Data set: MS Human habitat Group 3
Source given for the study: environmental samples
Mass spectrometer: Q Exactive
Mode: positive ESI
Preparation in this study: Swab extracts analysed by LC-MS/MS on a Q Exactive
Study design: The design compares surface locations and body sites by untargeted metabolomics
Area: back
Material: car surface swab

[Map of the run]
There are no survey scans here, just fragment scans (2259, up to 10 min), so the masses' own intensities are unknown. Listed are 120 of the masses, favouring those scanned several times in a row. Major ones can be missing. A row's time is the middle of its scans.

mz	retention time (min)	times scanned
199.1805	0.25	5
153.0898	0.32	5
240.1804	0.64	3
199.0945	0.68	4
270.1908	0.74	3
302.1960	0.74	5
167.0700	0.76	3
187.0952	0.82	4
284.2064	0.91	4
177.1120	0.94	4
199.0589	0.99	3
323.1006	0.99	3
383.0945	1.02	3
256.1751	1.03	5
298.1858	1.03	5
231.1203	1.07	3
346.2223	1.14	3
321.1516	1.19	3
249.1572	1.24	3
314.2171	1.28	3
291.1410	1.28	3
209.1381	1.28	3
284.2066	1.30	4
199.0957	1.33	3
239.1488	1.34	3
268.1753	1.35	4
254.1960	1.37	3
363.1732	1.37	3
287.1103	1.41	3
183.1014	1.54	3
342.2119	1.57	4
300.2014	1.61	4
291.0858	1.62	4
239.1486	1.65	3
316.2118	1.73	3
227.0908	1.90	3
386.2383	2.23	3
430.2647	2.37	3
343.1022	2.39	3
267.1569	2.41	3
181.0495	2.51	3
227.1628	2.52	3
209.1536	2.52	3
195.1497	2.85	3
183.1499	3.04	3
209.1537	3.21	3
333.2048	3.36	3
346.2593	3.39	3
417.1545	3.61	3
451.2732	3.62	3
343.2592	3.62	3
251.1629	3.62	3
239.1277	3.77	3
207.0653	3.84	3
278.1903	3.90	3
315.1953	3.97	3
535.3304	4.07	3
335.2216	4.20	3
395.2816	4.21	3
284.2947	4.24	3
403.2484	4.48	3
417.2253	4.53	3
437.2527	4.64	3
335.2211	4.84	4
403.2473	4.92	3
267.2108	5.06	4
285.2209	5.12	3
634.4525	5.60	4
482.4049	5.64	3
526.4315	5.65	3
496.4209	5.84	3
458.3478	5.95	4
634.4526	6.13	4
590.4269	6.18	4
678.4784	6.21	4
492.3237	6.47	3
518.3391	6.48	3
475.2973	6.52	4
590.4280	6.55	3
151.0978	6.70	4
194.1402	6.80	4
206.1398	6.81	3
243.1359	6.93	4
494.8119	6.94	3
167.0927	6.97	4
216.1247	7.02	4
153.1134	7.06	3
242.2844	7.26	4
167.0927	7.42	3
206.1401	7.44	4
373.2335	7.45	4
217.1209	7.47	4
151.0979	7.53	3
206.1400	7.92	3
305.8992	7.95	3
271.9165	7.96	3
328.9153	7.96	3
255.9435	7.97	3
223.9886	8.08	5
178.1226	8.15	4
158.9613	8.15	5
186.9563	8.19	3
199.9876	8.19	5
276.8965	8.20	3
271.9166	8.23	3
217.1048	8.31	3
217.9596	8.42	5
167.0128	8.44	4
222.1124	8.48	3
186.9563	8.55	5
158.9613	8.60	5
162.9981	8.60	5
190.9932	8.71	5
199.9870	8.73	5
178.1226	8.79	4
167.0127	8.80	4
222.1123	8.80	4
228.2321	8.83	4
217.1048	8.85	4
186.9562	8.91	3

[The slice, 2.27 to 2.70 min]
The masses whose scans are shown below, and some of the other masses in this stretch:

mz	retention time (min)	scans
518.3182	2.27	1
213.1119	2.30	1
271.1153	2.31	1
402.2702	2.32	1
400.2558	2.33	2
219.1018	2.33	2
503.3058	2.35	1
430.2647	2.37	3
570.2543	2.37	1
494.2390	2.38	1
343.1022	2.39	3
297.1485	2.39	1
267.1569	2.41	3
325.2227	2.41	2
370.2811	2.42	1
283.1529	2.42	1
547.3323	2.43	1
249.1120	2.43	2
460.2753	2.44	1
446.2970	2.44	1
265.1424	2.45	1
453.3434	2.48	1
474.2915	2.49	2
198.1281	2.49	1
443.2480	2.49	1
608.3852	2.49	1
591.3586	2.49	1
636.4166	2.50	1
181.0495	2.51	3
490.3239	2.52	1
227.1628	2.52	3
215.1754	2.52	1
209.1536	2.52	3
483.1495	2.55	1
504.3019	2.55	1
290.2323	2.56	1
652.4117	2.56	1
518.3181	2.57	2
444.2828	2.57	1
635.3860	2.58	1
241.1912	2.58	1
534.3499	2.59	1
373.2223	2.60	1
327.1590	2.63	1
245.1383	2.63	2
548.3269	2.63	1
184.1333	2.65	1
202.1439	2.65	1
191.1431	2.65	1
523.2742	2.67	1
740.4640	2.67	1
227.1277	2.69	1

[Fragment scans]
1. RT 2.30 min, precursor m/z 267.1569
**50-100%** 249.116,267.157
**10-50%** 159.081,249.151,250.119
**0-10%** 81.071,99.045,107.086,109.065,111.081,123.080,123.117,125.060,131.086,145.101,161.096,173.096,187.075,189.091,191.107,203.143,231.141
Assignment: Tentative composition C13H24NaO4+. This scan alone may not settle the call.

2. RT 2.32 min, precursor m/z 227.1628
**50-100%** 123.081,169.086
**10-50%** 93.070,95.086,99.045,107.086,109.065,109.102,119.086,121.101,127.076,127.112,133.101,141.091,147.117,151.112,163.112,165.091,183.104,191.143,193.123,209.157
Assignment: Likely formula C13H22O3 ([M+H]+, ion C13H23O3+). This scan alone may not settle the call. (p = 0.80).
Peak formulas, by exact mass: 93.070 = C7H9+; 95.086 = C7H11+; 99.045 = C5H7O2+; 107.086 = C8H11+; 109.065 = C7H9O+; 109.102 = C8H13+; 119.086 = C9H11+; 121.101 = C9H13+; 123.081 = C8H11O+; 127.076 = C7H11O2+; 127.112 = C8H15O+; 141.091 = C8H13O2+ (loss of C5H10O); 147.117 = C11H15+; 151.112 = C10H15O+ (loss of C3H8O2); 163.112 = C11H15O+; 165.091 = C10H13O2+; 169.086 = C9H13O3+ (loss of C4H10); 191.143 = C13H19O+ (loss of 2 H2O); 193.123 = C12H17O2+

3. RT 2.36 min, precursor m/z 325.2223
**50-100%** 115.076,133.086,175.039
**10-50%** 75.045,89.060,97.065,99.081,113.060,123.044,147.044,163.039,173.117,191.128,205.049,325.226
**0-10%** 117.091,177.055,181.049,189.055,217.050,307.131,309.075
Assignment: Likely formula C15H32O7 ([M+H]+, ion C15H33O7+). This scan alone may not settle the call. (p = 0.90).
Peak formulas, by exact mass: 75.045 = C3H7O2+; 89.060 = C4H9O2+; 97.065 = C6H9O+; 99.081 = C6H11O+; 113.060 = C6H9O2+; 115.076 = C6H11O2+; 117.091 = C6H13O2+; 123.044 = C7H7O2+; 173.117 = C9H17O3+; 191.128 = C9H19O4+; 325.226 = C15H33O7+ precursor

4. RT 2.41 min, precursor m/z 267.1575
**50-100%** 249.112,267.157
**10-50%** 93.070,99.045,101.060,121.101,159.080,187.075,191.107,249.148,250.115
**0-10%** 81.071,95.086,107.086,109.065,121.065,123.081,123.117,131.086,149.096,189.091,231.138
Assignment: Tentative composition C13H24NaO4+. This scan alone may not settle the call.

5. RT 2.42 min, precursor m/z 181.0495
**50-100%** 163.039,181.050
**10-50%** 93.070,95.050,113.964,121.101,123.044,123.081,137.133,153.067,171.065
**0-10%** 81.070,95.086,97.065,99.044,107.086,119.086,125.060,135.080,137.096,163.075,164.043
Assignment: The ion is C9H9O4+. May be an in-source fragment.

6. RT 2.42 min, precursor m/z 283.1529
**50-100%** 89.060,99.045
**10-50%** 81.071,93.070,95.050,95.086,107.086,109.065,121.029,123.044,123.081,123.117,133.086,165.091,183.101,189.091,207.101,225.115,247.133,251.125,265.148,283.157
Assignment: Tentative composition C15H23O5+. This scan alone may not settle the call. (p = 0.82).
Peak formulas, by exact mass: 81.071 = C6H9+; 89.060 = C4H9O2+; 93.070 = C7H9+; 95.050 = C6H7O+; 95.086 = C7H11+; 99.045 = C5H7O2+; 107.086 = C8H11+; 109.065 = C7H9O+; 121.029 = C7H5O2+; 123.044 = C7H7O2+; 123.081 = C8H11O+; 123.117 = C9H15+; 165.091 = C10H13O2+; 183.101 = C10H15O3+; 189.091 = C12H13O2+; 207.101 = C12H15O3+ (loss of C3H8O2); 247.133 = C15H19O3+ (loss of 2 H2O); 283.157 = C15H23O5+ precursor

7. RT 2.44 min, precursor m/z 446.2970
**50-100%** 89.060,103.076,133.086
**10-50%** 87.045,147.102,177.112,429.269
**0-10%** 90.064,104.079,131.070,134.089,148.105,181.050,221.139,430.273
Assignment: Likely formula C19H40O10 ([M+NH4]+, ion C19H44NO10+). (p = 0.99). Class: Organooxygen compounds.
Peak formulas, by exact mass: 87.045 = C4H7O2+; 89.060 = C4H9O2+; 103.076 = C5H11O2+; 131.070 = C6H11O3+; 147.102 = C7H15O3+; 177.112 = C8H17O4+; 429.269 = C19H41O10+ (loss of NH3)
Possible structures for C19H40O10 [M+NH4]+ (probability): nonaethylene glycol monomethyl ether, COCCOCCOCCOCCOCCOCCOCCOCCOCCO (0.50); something else (0.50)

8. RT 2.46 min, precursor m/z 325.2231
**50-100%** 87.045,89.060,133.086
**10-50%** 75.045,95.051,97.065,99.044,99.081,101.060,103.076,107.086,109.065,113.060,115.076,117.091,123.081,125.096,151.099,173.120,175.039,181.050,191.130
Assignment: Likely formula C15H32O7 ([M+H]+, ion C15H33O7+). (p = 0.88).
Peak formulas, by exact mass: 75.045 = C3H7O2+; 87.045 = C4H7O2+; 89.060 = C4H9O2+; 97.065 = C6H9O+; 99.044 = C5H7O2+; 99.081 = C6H11O+; 101.060 = C5H9O2+; 103.076 = C5H11O2+; 107.086 = C8H11+; 109.065 = C7H9O+; 113.060 = C6H9O2+; 115.076 = C6H11O2+; 117.091 = C6H13O2+; 123.081 = C8H11O+; 125.096 = C8H13O+

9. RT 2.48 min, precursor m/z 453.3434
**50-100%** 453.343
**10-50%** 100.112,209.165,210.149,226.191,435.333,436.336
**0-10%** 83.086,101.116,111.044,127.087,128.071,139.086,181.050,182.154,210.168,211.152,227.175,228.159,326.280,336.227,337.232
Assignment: The ion is C24H45N4O4+. (p = 1.00).
Peak formulas, by exact mass: 83.086 = C6H11+; 100.112 = C6H14N+; 111.044 = C6H7O2+; 127.087 = C6H11N2O+; 128.071 = C6H10NO2+; 139.086 = C7H11N2O+; 181.050 = C9H9O4+; 182.154 = C11H20NO+; 209.165 = C12H21N2O+; 210.149 = C12H20NO2+; 226.191 = C12H24N3O+; 227.175 = C12H23N2O2+; 228.159 = C12H22NO3+; 326.280 = C18H36N3O2+; 336.227 = C18H30N3O3+; 435.333 = C24H43N4O3+ (loss of H2O); 453.343 = C24H45N4O4+ precursor

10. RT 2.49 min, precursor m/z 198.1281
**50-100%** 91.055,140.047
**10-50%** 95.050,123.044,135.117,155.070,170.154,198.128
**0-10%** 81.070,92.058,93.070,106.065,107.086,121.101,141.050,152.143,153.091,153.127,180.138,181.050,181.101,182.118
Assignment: The ion is C14H16N+. Some main peaks are unassigned, so the spectrum may be mixed.

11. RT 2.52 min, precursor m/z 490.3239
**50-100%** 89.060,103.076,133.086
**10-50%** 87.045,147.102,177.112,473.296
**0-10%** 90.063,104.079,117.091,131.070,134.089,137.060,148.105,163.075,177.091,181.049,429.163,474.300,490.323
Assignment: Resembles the [M+NH4]+ spectrum of undecaethylene glycol (OCCOCCOCCOCCOCCOCCOCCOCCOCCOCCOCCO, m/z 520.3328); the precursor differs by -CH2O. Formula C21H44O11, [M+NH4]+. Treat the relationship as a lead only.
Peak formulas, by exact mass: 87.045 = C4H7O2+; 89.060 = C4H9O2+; 103.076 = C5H11O2+; 131.070 = C6H11O3+; 147.102 = C7H15O3+; 177.112 = C8H17O4+; 473.296 = C21H45O11+ (loss of NH3); 490.323 = C21H48NO11+ precursor

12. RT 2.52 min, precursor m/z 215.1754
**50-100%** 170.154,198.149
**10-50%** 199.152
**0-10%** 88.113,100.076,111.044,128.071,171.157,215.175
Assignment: Likely formula C11H22N2O2 ([M+H]+, ion C11H23N2O2+). (p = 0.95). Class: Fatty Acyls.
Peak formulas, by exact mass: 88.113 = C5H14N+; 100.076 = C5H10NO+; 111.044 = C6H7O2+; 128.071 = C6H10NO2+ (loss of C5H13N); 170.154 = C10H20NO+ (loss of CH3NO); 198.149 = C11H20NO2+ (loss of NH3); 215.175 = C11H23N2O2+ precursor
Possible structures for C11H22N2O2 [M+H]+ (probability): N'-pentylhexanediamide, CCCCCNC(=O)CCCCC(N)=O (0.52); N'-(3-methylbutyl)hexanediamide, CC(C)CCNC(=O)CCCCC(N)=O (0.09); something else (0.39)

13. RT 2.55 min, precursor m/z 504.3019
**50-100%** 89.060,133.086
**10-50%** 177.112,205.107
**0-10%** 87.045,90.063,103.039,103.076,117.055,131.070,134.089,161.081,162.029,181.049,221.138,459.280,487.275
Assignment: Likely formula C21H42O12 ([M+NH4]+, ion C21H46NO12+). (p = 0.97). Class: Carboxylic acids and derivatives.
Peak formulas, by exact mass: 87.045 = C4H7O2+; 89.060 = C4H9O2+; 117.055 = C5H9O3+; 177.112 = C8H17O4+; 205.107 = C9H17O5+; 459.280 = C20H43O11+ (loss of CH3NO); 487.275 = C21H43O12+ (loss of NH3)
Possible structures for C21H42O12 [M+NH4]+ (probability): O=C(O)CCOCCOCCOCCOCCOCCOCCOCCOCCOCCO (0.15); COC(=O)COCCOCCOCCOCCOCCOCCOCCOCCOCCO (0.07); something else (0.78)

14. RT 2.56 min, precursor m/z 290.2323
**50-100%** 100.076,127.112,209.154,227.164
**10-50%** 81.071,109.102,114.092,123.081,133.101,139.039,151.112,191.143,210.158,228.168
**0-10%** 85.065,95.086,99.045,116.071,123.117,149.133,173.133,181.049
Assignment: The ion is C15H32NO4+. (p = 0.96).
Peak formulas, by exact mass: 81.071 = C6H9+; 85.065 = C5H9O+; 95.086 = C7H11+; 99.045 = C5H7O2+; 109.102 = C8H13+; 123.081 = C8H11O+; 123.117 = C9H15+; 127.112 = C8H15O+; 149.133 = C11H17+; 151.112 = C10H15O+; 173.133 = C13H17+; 191.143 = C13H19O+; 209.154 = C13H21O2+; 227.164 = C13H23O3+

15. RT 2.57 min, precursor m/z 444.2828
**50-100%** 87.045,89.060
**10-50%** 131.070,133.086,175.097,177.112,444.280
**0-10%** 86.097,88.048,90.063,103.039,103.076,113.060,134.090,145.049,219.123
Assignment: Likely formula C19H38O10 ([M+NH4]+, ion C19H42NO10+). (p = 0.90).
Peak formulas, by exact mass: 87.045 = C4H7O2+; 89.060 = C4H9O2+; 103.039 = C4H7O3+; 103.076 = C5H11O2+; 131.070 = C6H11O3+; 175.097 = C8H15O4+; 177.112 = C8H17O4+; 219.123 = C10H19O5+; 444.280 = C19H42NO10+ precursor
Possible structures for C19H38O10 [M+NH4]+ (probability): COCCOCCOCCOCCOCCOCCOCCOCCC(=O)OC (0.14); OCCOCCOCCOCCOCCOCCOCCOCCOCC1CO1 (0.05); something else (0.81)

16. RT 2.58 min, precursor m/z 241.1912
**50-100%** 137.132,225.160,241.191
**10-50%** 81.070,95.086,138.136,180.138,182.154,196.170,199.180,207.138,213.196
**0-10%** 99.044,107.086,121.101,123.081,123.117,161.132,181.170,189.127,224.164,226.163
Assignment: Tentative composition C13H25N2O2+. (p = 0.79).
Peak formulas, by exact mass: 81.070 = C6H9+; 95.086 = C7H11+; 99.044 = C5H7O2+; 107.086 = C8H11+; 121.101 = C9H13+; 123.081 = C8H11O+; 123.117 = C9H15+; 137.132 = C10H17+; 161.132 = C12H17+; 180.138 = C11H18NO+ (loss of C2H7NO); 181.170 = C11H21N2+ (loss of C2H4O2); 182.154 = C11H20NO+ (loss of C2H5NO); 196.170 = C12H22NO+ (loss of CH3NO); 199.180 = C11H23N2O+ (loss of C2H2O); 213.196 = C12H25N2O+ (loss of CO); 224.164 = C13H22NO2+ (loss of NH3); 225.160 = C12H21N2O2+ (loss of CH4); 241.191 = C13H25N2O2+ precursor

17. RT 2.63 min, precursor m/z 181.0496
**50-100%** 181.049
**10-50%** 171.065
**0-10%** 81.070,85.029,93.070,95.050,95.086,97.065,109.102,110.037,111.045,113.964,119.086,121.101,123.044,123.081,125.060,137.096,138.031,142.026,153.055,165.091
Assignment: The ion is C9H9O4+. May be an in-source fragment.

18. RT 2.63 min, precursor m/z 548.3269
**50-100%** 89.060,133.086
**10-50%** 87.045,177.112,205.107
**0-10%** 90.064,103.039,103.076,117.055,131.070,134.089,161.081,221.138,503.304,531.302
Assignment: Likely formula C23H46O13 ([M+NH4]+, ion C23H50NO13+). (p = 0.99).
Peak formulas, by exact mass: 87.045 = C4H7O2+; 89.060 = C4H9O2+; 103.076 = C5H11O2+; 117.055 = C5H9O3+; 131.070 = C6H11O3+; 177.112 = C8H17O4+; 205.107 = C9H17O5+; 503.304 = C22H47O12+ (loss of CH3NO); 531.302 = C23H47O13+ (loss of NH3)
Possible structures for C23H46O13 [M+NH4]+ (probability): O=C(O)CCOCCOCCOCCOCCOCCOCCOCCOCCOCCOCCO (0.20); COC(=O)COCCOCCOCCOCCOCCOCCOCCOCCOCCOCCO (0.12); O=COCCOCCOCCOCCOCCOCCOCCOCCOCCOCCOCCO (in silico) (0.11); something else (0.57)

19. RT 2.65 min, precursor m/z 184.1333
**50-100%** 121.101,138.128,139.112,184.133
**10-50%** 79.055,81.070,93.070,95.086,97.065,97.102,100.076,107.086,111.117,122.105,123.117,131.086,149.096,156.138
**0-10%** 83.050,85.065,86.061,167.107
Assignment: The ion is C10H18NO2+. (p = 1.00).
Peak formulas, by exact mass: 79.055 = C6H7+; 81.070 = C6H9+; 83.050 = C5H7O+; 85.065 = C5H9O+ (loss of C5H9NO); 86.061 = C4H8NO+ (loss of C6H10O); 93.070 = C7H9+ (loss of C3H9NO2); 95.086 = C7H11+ (loss of C3H7NO2); 97.065 = C6H9O+ (loss of C4H9NO); 97.102 = C7H13+ (loss of C3H5NO2); 100.076 = C5H10NO+ (loss of C5H8O); 107.086 = C8H11+ (loss of C2H7NO2); 111.117 = C8H15+ (loss of C2H3NO2); 121.101 = C9H13+ (loss of CH5NO2); 123.117 = C9H15+ (loss of CH3NO2); 131.086 = C10H11+ (loss of 2 H2O + NH3); 138.128 = C9H16N+ (loss of CH2O2); 139.112 = C9H15O+ (loss of CH3NO); 149.096 = C10H13O+ (loss of H2O + NH3); 156.138 = C9H18NO+ (loss of CO); 167.107 = C10H15O2+ (loss of NH3); 184.133 = C10H18NO2+ precursor

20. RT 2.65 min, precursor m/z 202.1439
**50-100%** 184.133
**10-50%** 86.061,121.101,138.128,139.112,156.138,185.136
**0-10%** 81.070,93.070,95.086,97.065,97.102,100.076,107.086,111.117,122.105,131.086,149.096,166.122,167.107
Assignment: Tentatively 10-amino-10-oxodecanoic acid, NC(=O)CCCCCCCCC(=O)O (C10H19NO3, [M+H]+). (p = 0.61).
Peak formulas, by exact mass: 81.070 = C6H9+; 86.061 = C4H8NO+; 93.070 = C7H9+; 97.065 = C6H9O+; 97.102 = C7H13+; 121.101 = C9H13+; 138.128 = C9H16N+ (loss of CH2O2 + H2O); 139.112 = C9H15O+ (loss of CH5NO2); 149.096 = C10H13O+ (loss of 2 H2O + NH3); 156.138 = C9H18NO+ (loss of CH2O2); 166.122 = C10H16NO+ (loss of 2 H2O); 184.133 = C10H18NO2+ (loss of H2O)
Possible structures for C10H19NO3 [M+H]+ (probability): 10-amino-10-oxodecanoic acid, NC(=O)CCCCCCCCC(=O)O (0.61); 8-amino-3,6-dimethyl-8-oxooctanoic acid, CC(CCC(C)CC(=O)O)CC(N)=O (0.08); something else (0.31)

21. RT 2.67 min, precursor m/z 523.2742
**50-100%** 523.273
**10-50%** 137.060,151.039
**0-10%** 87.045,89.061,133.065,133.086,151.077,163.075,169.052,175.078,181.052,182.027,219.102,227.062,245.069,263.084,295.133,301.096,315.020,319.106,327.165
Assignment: Likely formula C22H44O12 ([M+Na]+, ion C22H44NaO12+). (p = 0.88). Class: Carboxylic acids and derivatives. Another ion of the same compound would help confirm this.
Peak formulas, by exact mass: 87.045 = C4H7O2+; 133.065 = C9H9O+; 137.060 = C8H9O2+; 151.039 = C8H7O3+; 163.075 = C10H11O2+; 219.102 = C13H15O3+; 327.165 = C13H27O9+; 523.273 = C22H44NaO12+ precursor

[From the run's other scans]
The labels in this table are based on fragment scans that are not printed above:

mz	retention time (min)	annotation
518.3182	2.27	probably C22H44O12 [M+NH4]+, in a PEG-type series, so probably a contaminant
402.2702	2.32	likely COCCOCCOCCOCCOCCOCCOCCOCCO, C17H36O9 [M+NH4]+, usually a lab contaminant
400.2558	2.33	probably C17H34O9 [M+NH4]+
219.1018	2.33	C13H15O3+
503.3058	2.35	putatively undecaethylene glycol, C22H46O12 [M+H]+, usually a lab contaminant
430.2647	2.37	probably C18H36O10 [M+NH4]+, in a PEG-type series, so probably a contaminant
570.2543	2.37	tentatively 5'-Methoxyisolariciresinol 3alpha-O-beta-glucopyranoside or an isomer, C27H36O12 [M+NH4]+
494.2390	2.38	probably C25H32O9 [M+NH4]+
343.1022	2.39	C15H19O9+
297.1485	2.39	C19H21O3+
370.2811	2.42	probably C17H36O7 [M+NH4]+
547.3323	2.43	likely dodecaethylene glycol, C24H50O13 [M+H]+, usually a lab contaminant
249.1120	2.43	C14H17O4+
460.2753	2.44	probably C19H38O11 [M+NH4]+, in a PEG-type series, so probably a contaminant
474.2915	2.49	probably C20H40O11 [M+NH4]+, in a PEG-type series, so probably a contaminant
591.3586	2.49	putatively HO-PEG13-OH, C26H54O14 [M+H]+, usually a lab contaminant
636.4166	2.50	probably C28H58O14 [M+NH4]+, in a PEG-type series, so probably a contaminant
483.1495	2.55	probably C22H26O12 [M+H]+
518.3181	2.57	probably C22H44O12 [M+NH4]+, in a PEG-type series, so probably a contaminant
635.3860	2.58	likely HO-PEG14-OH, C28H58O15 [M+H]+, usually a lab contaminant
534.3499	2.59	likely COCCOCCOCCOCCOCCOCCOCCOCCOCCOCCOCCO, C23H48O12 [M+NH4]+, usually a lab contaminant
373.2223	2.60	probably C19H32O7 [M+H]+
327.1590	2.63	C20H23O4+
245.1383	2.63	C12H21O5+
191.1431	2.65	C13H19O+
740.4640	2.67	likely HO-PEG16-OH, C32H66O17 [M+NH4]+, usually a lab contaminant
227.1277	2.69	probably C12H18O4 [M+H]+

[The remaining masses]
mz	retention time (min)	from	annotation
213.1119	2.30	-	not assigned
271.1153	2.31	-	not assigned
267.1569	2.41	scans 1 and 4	tentatively C13H24NaO4+
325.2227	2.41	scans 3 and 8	probably C15H32O7 [M+H]+
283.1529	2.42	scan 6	tentatively C15H23O5+
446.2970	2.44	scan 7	probably C19H40O10 [M+NH4]+, in a PEG-type series, so probably a contaminant
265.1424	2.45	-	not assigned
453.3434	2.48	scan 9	C24H45N4O4+
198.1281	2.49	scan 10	probably C14H16N+ (the spectrum may be mixed)
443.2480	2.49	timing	probably [M+H]+ of the molecule that gives 460.2753 (C19H38O11), in a PEG-type series, so probably a contaminant
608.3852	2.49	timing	probably [M+NH4]+ of the molecule that gives 591.3586 (putatively HO-PEG13-OH), usually a lab contaminant
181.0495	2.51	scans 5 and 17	probably C9H9O4+
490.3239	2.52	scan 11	probably C21H44O11 [M+NH4]+, in a PEG-type series, so probably a contaminant
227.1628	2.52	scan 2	probably C13H22O3 [M+H]+
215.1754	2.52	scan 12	probably C11H22N2O2 [M+H]+
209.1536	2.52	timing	probably [M+H-H2O]+ of the molecule that gives 227.1628 (C13H22O3)
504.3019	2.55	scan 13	probably C21H42O12 [M+NH4]+, in a PEG-type series, so probably a contaminant
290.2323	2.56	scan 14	C15H32NO4+
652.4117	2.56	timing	probably [M+NH4]+ of the molecule that gives 635.3860 (likely HO-PEG14-OH), usually a lab contaminant
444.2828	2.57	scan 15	probably C19H38O10 [M+NH4]+
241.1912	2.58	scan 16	tentatively C13H25N2O2+
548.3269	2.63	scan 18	probably C23H46O13 [M+NH4]+, in a PEG-type series, so probably a contaminant
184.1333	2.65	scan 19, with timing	probably [M+H-H2O]+ of the molecule that gives 202.1439 (tentatively 10-amino-10-oxodecanoic acid)
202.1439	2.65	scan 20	tentatively 10-amino-10-oxodecanoic acid, C10H19NO3 [M+H]+
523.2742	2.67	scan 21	probably C22H44O12 [M+Na]+

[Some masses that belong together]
- At 2.44 min, 2 masses probably come from one molecule, C19H38O11, in a PEG-type series, so probably a contaminant: 460.2753 [M+NH4]+ and 443.2480 [M+H]+.
- At 2.49 min, 2 masses probably come from one molecule, putatively HO-PEG13-OH (C26H54O14), usually a lab contaminant: 591.3586 [M+H]+ and 608.3852 [M+NH4]+.
- At 2.52 min, 2 masses probably come from one molecule, C13H22O3: 227.1628 [M+H]+ and 209.1536 [M+H-H2O]+.
- At 2.58 min, 2 masses probably come from one molecule, likely HO-PEG14-OH (C28H58O15), usually a lab contaminant: 635.3860 [M+H]+ and 652.4117 [M+NH4]+.
- At 2.65 min, 2 masses probably come from one molecule, tentatively 10-amino-10-oxodecanoic acid (C10H19NO3): 202.1439 [M+H]+ and 184.1333 [M+H-H2O]+.